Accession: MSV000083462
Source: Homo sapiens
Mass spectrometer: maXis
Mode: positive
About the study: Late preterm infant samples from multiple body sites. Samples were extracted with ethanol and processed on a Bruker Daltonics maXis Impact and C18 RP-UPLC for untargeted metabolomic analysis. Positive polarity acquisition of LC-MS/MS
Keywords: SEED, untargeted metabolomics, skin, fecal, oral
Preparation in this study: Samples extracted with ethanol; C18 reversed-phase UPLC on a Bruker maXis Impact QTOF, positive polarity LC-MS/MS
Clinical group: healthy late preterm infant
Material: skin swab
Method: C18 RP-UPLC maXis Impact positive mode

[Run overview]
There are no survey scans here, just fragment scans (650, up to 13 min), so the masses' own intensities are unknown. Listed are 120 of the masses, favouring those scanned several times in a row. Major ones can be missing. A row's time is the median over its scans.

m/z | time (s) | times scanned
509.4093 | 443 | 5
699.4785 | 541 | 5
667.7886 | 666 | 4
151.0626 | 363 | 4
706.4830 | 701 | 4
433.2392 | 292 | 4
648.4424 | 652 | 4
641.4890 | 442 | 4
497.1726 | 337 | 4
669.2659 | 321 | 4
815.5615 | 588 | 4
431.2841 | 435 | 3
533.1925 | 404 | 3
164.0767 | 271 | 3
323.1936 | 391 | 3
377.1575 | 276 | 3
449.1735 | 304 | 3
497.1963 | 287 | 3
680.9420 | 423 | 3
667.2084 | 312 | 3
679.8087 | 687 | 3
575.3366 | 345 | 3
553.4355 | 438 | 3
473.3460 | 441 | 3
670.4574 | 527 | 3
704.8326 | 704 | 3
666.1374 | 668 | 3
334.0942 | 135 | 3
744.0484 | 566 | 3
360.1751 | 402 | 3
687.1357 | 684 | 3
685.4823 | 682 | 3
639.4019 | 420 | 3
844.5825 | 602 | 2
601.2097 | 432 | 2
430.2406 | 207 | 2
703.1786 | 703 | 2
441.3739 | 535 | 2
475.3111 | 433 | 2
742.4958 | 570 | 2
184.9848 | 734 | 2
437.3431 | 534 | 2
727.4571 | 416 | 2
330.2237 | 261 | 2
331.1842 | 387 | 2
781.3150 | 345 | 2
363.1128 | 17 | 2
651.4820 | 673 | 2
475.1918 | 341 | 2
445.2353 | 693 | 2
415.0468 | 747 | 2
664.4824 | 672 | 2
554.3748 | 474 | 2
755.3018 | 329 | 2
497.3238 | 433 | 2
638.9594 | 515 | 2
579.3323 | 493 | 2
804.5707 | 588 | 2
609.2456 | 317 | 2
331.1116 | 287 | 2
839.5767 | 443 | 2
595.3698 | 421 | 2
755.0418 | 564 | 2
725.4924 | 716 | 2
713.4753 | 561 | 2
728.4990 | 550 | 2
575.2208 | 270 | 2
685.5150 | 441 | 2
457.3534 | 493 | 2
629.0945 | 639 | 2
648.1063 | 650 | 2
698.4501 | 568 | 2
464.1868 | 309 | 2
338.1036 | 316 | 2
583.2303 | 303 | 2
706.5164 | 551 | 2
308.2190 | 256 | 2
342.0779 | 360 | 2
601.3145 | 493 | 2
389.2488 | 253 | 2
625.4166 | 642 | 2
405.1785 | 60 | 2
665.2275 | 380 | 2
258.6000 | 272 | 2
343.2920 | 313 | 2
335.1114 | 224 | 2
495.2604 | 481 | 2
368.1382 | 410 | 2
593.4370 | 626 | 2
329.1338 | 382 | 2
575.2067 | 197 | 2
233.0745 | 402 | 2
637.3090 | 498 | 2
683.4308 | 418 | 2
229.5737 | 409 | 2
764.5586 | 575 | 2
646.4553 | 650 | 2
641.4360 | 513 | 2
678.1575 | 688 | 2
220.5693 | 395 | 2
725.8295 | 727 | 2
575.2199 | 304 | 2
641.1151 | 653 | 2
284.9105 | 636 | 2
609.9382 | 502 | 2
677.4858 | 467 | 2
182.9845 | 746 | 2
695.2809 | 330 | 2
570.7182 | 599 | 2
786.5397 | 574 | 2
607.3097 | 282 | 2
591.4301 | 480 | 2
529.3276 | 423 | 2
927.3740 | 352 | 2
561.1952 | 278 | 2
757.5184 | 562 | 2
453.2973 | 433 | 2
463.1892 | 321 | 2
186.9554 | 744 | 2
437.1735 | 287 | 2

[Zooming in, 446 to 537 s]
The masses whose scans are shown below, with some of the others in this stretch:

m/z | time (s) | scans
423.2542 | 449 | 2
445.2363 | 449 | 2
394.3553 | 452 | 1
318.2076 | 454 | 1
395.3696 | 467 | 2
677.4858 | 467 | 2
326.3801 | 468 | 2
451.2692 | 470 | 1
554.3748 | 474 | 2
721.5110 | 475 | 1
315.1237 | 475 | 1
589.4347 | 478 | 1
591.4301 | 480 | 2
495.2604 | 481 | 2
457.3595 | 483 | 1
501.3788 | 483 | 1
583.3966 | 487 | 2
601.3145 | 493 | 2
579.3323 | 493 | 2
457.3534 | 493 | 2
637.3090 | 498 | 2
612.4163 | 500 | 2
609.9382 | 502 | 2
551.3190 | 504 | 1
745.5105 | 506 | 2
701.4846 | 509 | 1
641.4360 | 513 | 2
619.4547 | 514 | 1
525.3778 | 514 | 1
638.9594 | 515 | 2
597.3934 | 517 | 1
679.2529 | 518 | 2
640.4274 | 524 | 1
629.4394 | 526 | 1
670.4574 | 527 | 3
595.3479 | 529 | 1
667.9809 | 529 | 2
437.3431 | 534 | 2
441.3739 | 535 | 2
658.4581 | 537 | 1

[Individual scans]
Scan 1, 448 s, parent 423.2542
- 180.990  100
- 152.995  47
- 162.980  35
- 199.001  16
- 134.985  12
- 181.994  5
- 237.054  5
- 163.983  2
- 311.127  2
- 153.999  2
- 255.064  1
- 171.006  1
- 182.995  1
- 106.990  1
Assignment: Tentatively dibutyl 2-dibutoxyphosphorylbutanedioate, CCCCOC(=O)CC(C(=O)OCCCC)P(=O)(OCCCC)OCCCC (C20H39O7P, [M+H]+). A better scan would help confirm this. Estimated probability 0.57.
Fragment ions: 134.985 C3H4O4P+; 152.995 C3H6O5P+; 162.980 C4H4O5P+; 180.990 C4H6O6P+; 237.054 C8H14O6P+ (C12H26O lost)
Chance of each structure for C20H39O7P [M+H]+: dibutyl 2-dibutoxyphosphorylbutanedioate, CCCCOC(=O)CC(C(=O)OCCCC)P(=O)(OCCCC)OCCCC, p=0.57; something else, p=0.43

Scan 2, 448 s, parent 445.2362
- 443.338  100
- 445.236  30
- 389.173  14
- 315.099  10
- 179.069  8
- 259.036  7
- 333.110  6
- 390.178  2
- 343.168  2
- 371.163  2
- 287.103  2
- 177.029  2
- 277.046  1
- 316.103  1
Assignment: Appears at about the same time as scan 1, and together they fit one molecule, C20H39O7P, as [M+H]+ there and [M+Na]+ here. The ion is then C20H39NaO7P+.

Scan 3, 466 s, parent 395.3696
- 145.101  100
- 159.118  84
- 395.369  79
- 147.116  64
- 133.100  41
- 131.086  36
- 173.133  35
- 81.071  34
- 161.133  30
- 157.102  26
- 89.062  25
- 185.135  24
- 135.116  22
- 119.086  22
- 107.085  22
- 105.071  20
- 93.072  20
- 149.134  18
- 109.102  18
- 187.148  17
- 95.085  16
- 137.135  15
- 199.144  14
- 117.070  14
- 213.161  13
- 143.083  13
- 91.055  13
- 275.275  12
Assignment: C29H47+; most likely C29H50O2 as [M+H-2H2O]+. No structure assigned. Estimated probability 0.89.
Fragment ions: 81.071 C6H9+; 91.055 C7H7+; 93.072 C7H9+; 95.085 C7H11+; 105.071 C8H9+; 107.085 C8H11+; 109.102 C8H13+; 117.070 C9H9+; 119.086 C9H11+; 131.086 C10H11+; 133.100 C10H13+; 135.116 C10H15+; 137.135 C10H17+; 145.101 C11H13+; 147.116 C11H15+; 149.134 C11H17+; 157.102 C12H13+; 159.118 C12H15+; 161.133 C12H17+; 173.133 C13H17+; 185.135 C14H17+; 187.148 C14H19+; 275.275 C20H35+ (C9H12 lost); 395.369 C29H47+ (precursor)

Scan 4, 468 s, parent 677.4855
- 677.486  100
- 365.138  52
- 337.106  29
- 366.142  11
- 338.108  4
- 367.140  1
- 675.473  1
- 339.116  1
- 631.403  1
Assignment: Best ion formula, uncertain: C34H70NaO11+. Another ion of the same compound would help confirm this.

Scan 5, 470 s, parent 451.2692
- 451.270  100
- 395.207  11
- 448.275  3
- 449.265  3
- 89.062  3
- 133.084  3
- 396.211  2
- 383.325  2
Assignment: Best ion formula, uncertain: C23H40NaO7+. Another ion of the same compound would help confirm this.

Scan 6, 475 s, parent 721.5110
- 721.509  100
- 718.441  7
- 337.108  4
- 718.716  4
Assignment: Best ion formula, uncertain: C36H74NaO12+. Another ion of the same compound would help confirm this.

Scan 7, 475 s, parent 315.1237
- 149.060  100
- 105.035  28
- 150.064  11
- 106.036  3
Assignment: [M+H]+ of C18H18O5; probably Diethylene glycol dibenzoate, O=C(OCCOCCOC(=O)c1ccccc1)c1ccccc1 or a near isomer. Estimated probability 0.89.
Fragment ions: 105.035 C7H5O+; 149.060 C9H9O2+ (C9H10O3 lost)
Chance of each structure for C18H18O5 [M+H]+: Diethylene glycol dibenzoate, O=C(OCCOCCOC(=O)c1ccccc1)c1ccccc1, p=0.42; something else, p=0.58

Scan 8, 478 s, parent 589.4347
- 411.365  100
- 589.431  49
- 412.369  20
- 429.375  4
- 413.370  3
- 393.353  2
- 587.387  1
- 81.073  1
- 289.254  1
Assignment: Best ion formula, uncertain: C30H62NaO9+. Another ion of the same compound would help confirm this. Estimated probability 0.69.

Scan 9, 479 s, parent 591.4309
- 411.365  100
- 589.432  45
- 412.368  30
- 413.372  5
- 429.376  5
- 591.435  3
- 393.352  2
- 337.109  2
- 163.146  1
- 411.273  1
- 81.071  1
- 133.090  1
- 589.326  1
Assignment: Best ion formula, uncertain: C35H59O7+. A better scan would help confirm this. Estimated probability 0.70.
Fragment ions: 411.365 C29H47O+ (C6H12O6 lost); 429.376 C29H49O2+ (C6H10O5 lost)
Chance of each structure for C35H58O7 [M+H]+: CCC(CCC(C)C1CCC2C3C(=O)C=C4CC(OC5OC(CO)C(O)C(O)C5O)CCC4(C)C3CCC12C)C(C)C, p=0.18; something else, p=0.82

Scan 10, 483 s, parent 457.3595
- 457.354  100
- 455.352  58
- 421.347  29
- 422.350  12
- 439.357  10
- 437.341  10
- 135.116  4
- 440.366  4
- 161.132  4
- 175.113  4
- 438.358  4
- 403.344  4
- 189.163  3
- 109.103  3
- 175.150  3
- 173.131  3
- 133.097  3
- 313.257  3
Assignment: Best ion formula, uncertain: C30H47O3+. What was isolated is the M+2 isotope of that ion. Estimated probability 0.75.

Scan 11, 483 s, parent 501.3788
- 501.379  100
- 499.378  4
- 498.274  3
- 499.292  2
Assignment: Best ion formula, uncertain: C26H54NaO7+. Another ion of the same compound would help confirm this.

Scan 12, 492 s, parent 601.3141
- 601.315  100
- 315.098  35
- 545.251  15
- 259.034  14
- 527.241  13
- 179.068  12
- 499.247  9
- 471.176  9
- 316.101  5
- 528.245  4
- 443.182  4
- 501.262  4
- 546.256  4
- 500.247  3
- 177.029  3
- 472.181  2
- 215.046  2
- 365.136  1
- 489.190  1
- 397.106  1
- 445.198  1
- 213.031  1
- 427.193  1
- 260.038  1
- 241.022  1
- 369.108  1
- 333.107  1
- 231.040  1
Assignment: C28H51NaO10P+; most likely C28H51O10P as [M+Na]+. No structure assigned. A better scan would help confirm this. Estimated probability 0.78.
Fragment ions: 177.029 C4H11NaO4P+; 179.068 C8H12NaO3+; 443.182 C19H33NaO8P+ (C9H18O2 lost); 471.176 C20H33NaO9P+ (C8H18O lost); 527.241 C24H41NaO9P+ (C4H10O lost); 545.251 C24H43NaO10P+ (C4H8 lost); 601.315 C28H51NaO10P+ (precursor)

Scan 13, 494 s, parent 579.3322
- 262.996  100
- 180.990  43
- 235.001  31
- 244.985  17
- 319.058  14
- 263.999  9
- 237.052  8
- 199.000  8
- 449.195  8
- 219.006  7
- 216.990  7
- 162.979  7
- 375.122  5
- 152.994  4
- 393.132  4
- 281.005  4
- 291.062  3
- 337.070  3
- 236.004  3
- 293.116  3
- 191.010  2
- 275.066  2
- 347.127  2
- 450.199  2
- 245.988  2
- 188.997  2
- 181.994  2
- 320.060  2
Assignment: Appears at about the same time as scan 12, and the two masses fit one molecule, C28H51O10P, as [M+Na]+ there and [M+H]+ here. That would make the ion C28H52O10P+.
Fragment ions: 152.994 C3H6O5P+; 162.979 C4H4O5P+; 180.990 C4H6O6P+; 199.000 C4H8O7P+; 216.990 C7H6O6P+; 237.052 C8H14O6P+; 244.985 C8H6O7P+; 393.132 C16H26O9P+ (C12H26O lost); 449.195 C20H34O9P+ (C8H18O lost)
Chance of each structure for C28H51O10P [M+H]+: CCCCOC(=O)CC(C(=O)OCCCC)P(=O)(OCCCC)C(CC(=O)OCCCC)C(=O)OCCCC (in silico), p=0.13; something else, p=0.87

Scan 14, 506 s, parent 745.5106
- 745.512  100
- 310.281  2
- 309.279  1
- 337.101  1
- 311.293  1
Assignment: Best ion formula, uncertain: C38H74NaO12+. Another ion of the same compound would help confirm this.

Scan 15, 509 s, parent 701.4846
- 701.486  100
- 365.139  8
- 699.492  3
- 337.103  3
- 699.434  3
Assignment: Best ion formula, uncertain: C36H70NaO11+. A better scan would help confirm this.

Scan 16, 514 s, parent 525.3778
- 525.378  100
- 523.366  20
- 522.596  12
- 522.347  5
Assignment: Ion formula C28H54NaO7+; adduct and structure open. A better scan would help confirm this.

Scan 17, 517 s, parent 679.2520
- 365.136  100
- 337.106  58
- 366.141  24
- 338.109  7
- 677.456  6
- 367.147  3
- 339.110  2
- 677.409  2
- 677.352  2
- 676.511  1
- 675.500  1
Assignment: Candidate ion formulas, none certain: C40H39O10+ 0.17.

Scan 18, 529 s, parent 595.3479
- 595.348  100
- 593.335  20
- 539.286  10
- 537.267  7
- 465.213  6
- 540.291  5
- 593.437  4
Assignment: Candidate ion formulas, none certain: C32H51O10+ 0.10. Neutral losses: C4H8 to 539.286.

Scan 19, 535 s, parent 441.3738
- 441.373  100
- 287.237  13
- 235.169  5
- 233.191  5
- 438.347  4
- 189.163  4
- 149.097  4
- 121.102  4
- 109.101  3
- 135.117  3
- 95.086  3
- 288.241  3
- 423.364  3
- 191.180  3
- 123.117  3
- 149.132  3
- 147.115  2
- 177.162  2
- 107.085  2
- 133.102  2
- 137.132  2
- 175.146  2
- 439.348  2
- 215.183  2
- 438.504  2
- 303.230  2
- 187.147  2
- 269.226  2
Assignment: C30H49O2+; most likely C30H48O2 as [M+H]+. No structure assigned. A better scan would help confirm this. Estimated probability 0.71.
Fragment ions: 95.086 C7H11+; 107.085 C8H11+; 109.101 C8H13+; 121.102 C9H13+; 123.117 C9H15+; 133.102 C10H13+; 135.117 C10H15+; 137.132 C10H17+; 149.097 C10H13O+; 149.132 C11H17+; 175.146 C13H19+; 187.147 C14H19+; 189.163 C14H21+; 191.180 C14H23+; 233.191 C16H25O+; 235.169 C15H23O2+; 269.226 C20H29+ (C10H20O2 lost); 287.237 C20H31O+ (C10H18O lost); 303.230 C20H31O2+ (C10H18 lost); 423.364 C30H47O+ (H2O lost); 441.373 C30H49O2+ (precursor)
Chance of each structure for C30H48O2 [M+H]+: 11-oxo-alpha-amyrin, CC1CCC2(C)CCC3(C)C(=CC(=O)C4C5(C)CCC(O)C(C)(C)C5CCC43C)C2C1C, p=0.12; 11-oxo-beta-amyrin, CC1(C)CCC2(C)CCC3(C)C(=CC(=O)C4C5(C)CCC(O)C(C)(C)C5CCC43C)C2C1, p=0.10; something else, p=0.78

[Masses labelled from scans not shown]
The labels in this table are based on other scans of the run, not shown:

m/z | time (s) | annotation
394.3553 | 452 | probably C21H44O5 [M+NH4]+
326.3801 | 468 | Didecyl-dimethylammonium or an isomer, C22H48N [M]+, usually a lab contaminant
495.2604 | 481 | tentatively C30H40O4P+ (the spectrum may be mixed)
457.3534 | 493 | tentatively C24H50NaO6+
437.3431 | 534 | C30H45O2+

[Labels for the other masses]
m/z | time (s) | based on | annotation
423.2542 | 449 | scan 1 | tentatively dibutyl 2-dibutoxyphosphorylbutanedioate, C20H39O7P [M+H]+, usually a lab contaminant
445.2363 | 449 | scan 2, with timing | probably [M+Na]+ of the molecule that gives 423.2542 (tentatively dibutyl 2-dibutoxyphosphorylbutanedioate), usually a lab contaminant
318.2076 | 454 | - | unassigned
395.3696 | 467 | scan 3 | probably C29H50O2 [M+H-2H2O]+
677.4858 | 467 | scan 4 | tentatively C34H70NaO11+
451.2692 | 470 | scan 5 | tentatively C23H40NaO7+
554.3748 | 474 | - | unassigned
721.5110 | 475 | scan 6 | tentatively C36H74NaO12+
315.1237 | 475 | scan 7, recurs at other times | likely Diethylene glycol dibenzoate or an isomer, C18H18O5 [M+H]+, usually a lab contaminant (perhaps background, or a peak's tail)
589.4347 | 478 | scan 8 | tentatively C30H62NaO9+
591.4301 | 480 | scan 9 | tentatively C35H59O7+
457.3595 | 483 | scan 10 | perhaps an isotope peak of C30H47O3+
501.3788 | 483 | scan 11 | tentatively C26H54NaO7+
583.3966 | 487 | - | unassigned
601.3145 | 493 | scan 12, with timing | probably [M+Na]+ of the molecule that gives 579.3323 (C28H51O10P)
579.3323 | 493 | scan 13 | probably C28H51O10P [M+H]+
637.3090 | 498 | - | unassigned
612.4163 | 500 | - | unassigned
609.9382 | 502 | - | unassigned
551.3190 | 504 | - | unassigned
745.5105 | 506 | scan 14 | tentatively C38H74NaO12+
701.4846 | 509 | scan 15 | tentatively C36H70NaO11+
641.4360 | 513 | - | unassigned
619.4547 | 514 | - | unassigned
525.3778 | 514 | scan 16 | probably C28H54NaO7+
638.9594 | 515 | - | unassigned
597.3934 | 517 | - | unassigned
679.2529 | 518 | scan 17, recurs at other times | unassigned (perhaps background, or a peak's tail)
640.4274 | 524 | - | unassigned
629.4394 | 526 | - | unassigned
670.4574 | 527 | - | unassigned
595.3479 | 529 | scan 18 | unassigned
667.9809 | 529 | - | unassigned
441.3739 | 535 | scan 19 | probably C30H48O2 [M+H]+
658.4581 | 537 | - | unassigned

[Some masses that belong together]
- At 449 s, 2 masses probably come from one molecule, tentatively dibutyl 2-dibutoxyphosphorylbutanedioate (C20H39O7P), usually a lab contaminant: 423.2542 [M+H]+ and 445.2363 [M+Na]+.
- At 493 s, 2 masses probably come from one molecule, C28H51O10P: 579.3323 [M+H]+ and 601.3145 [M+Na]+.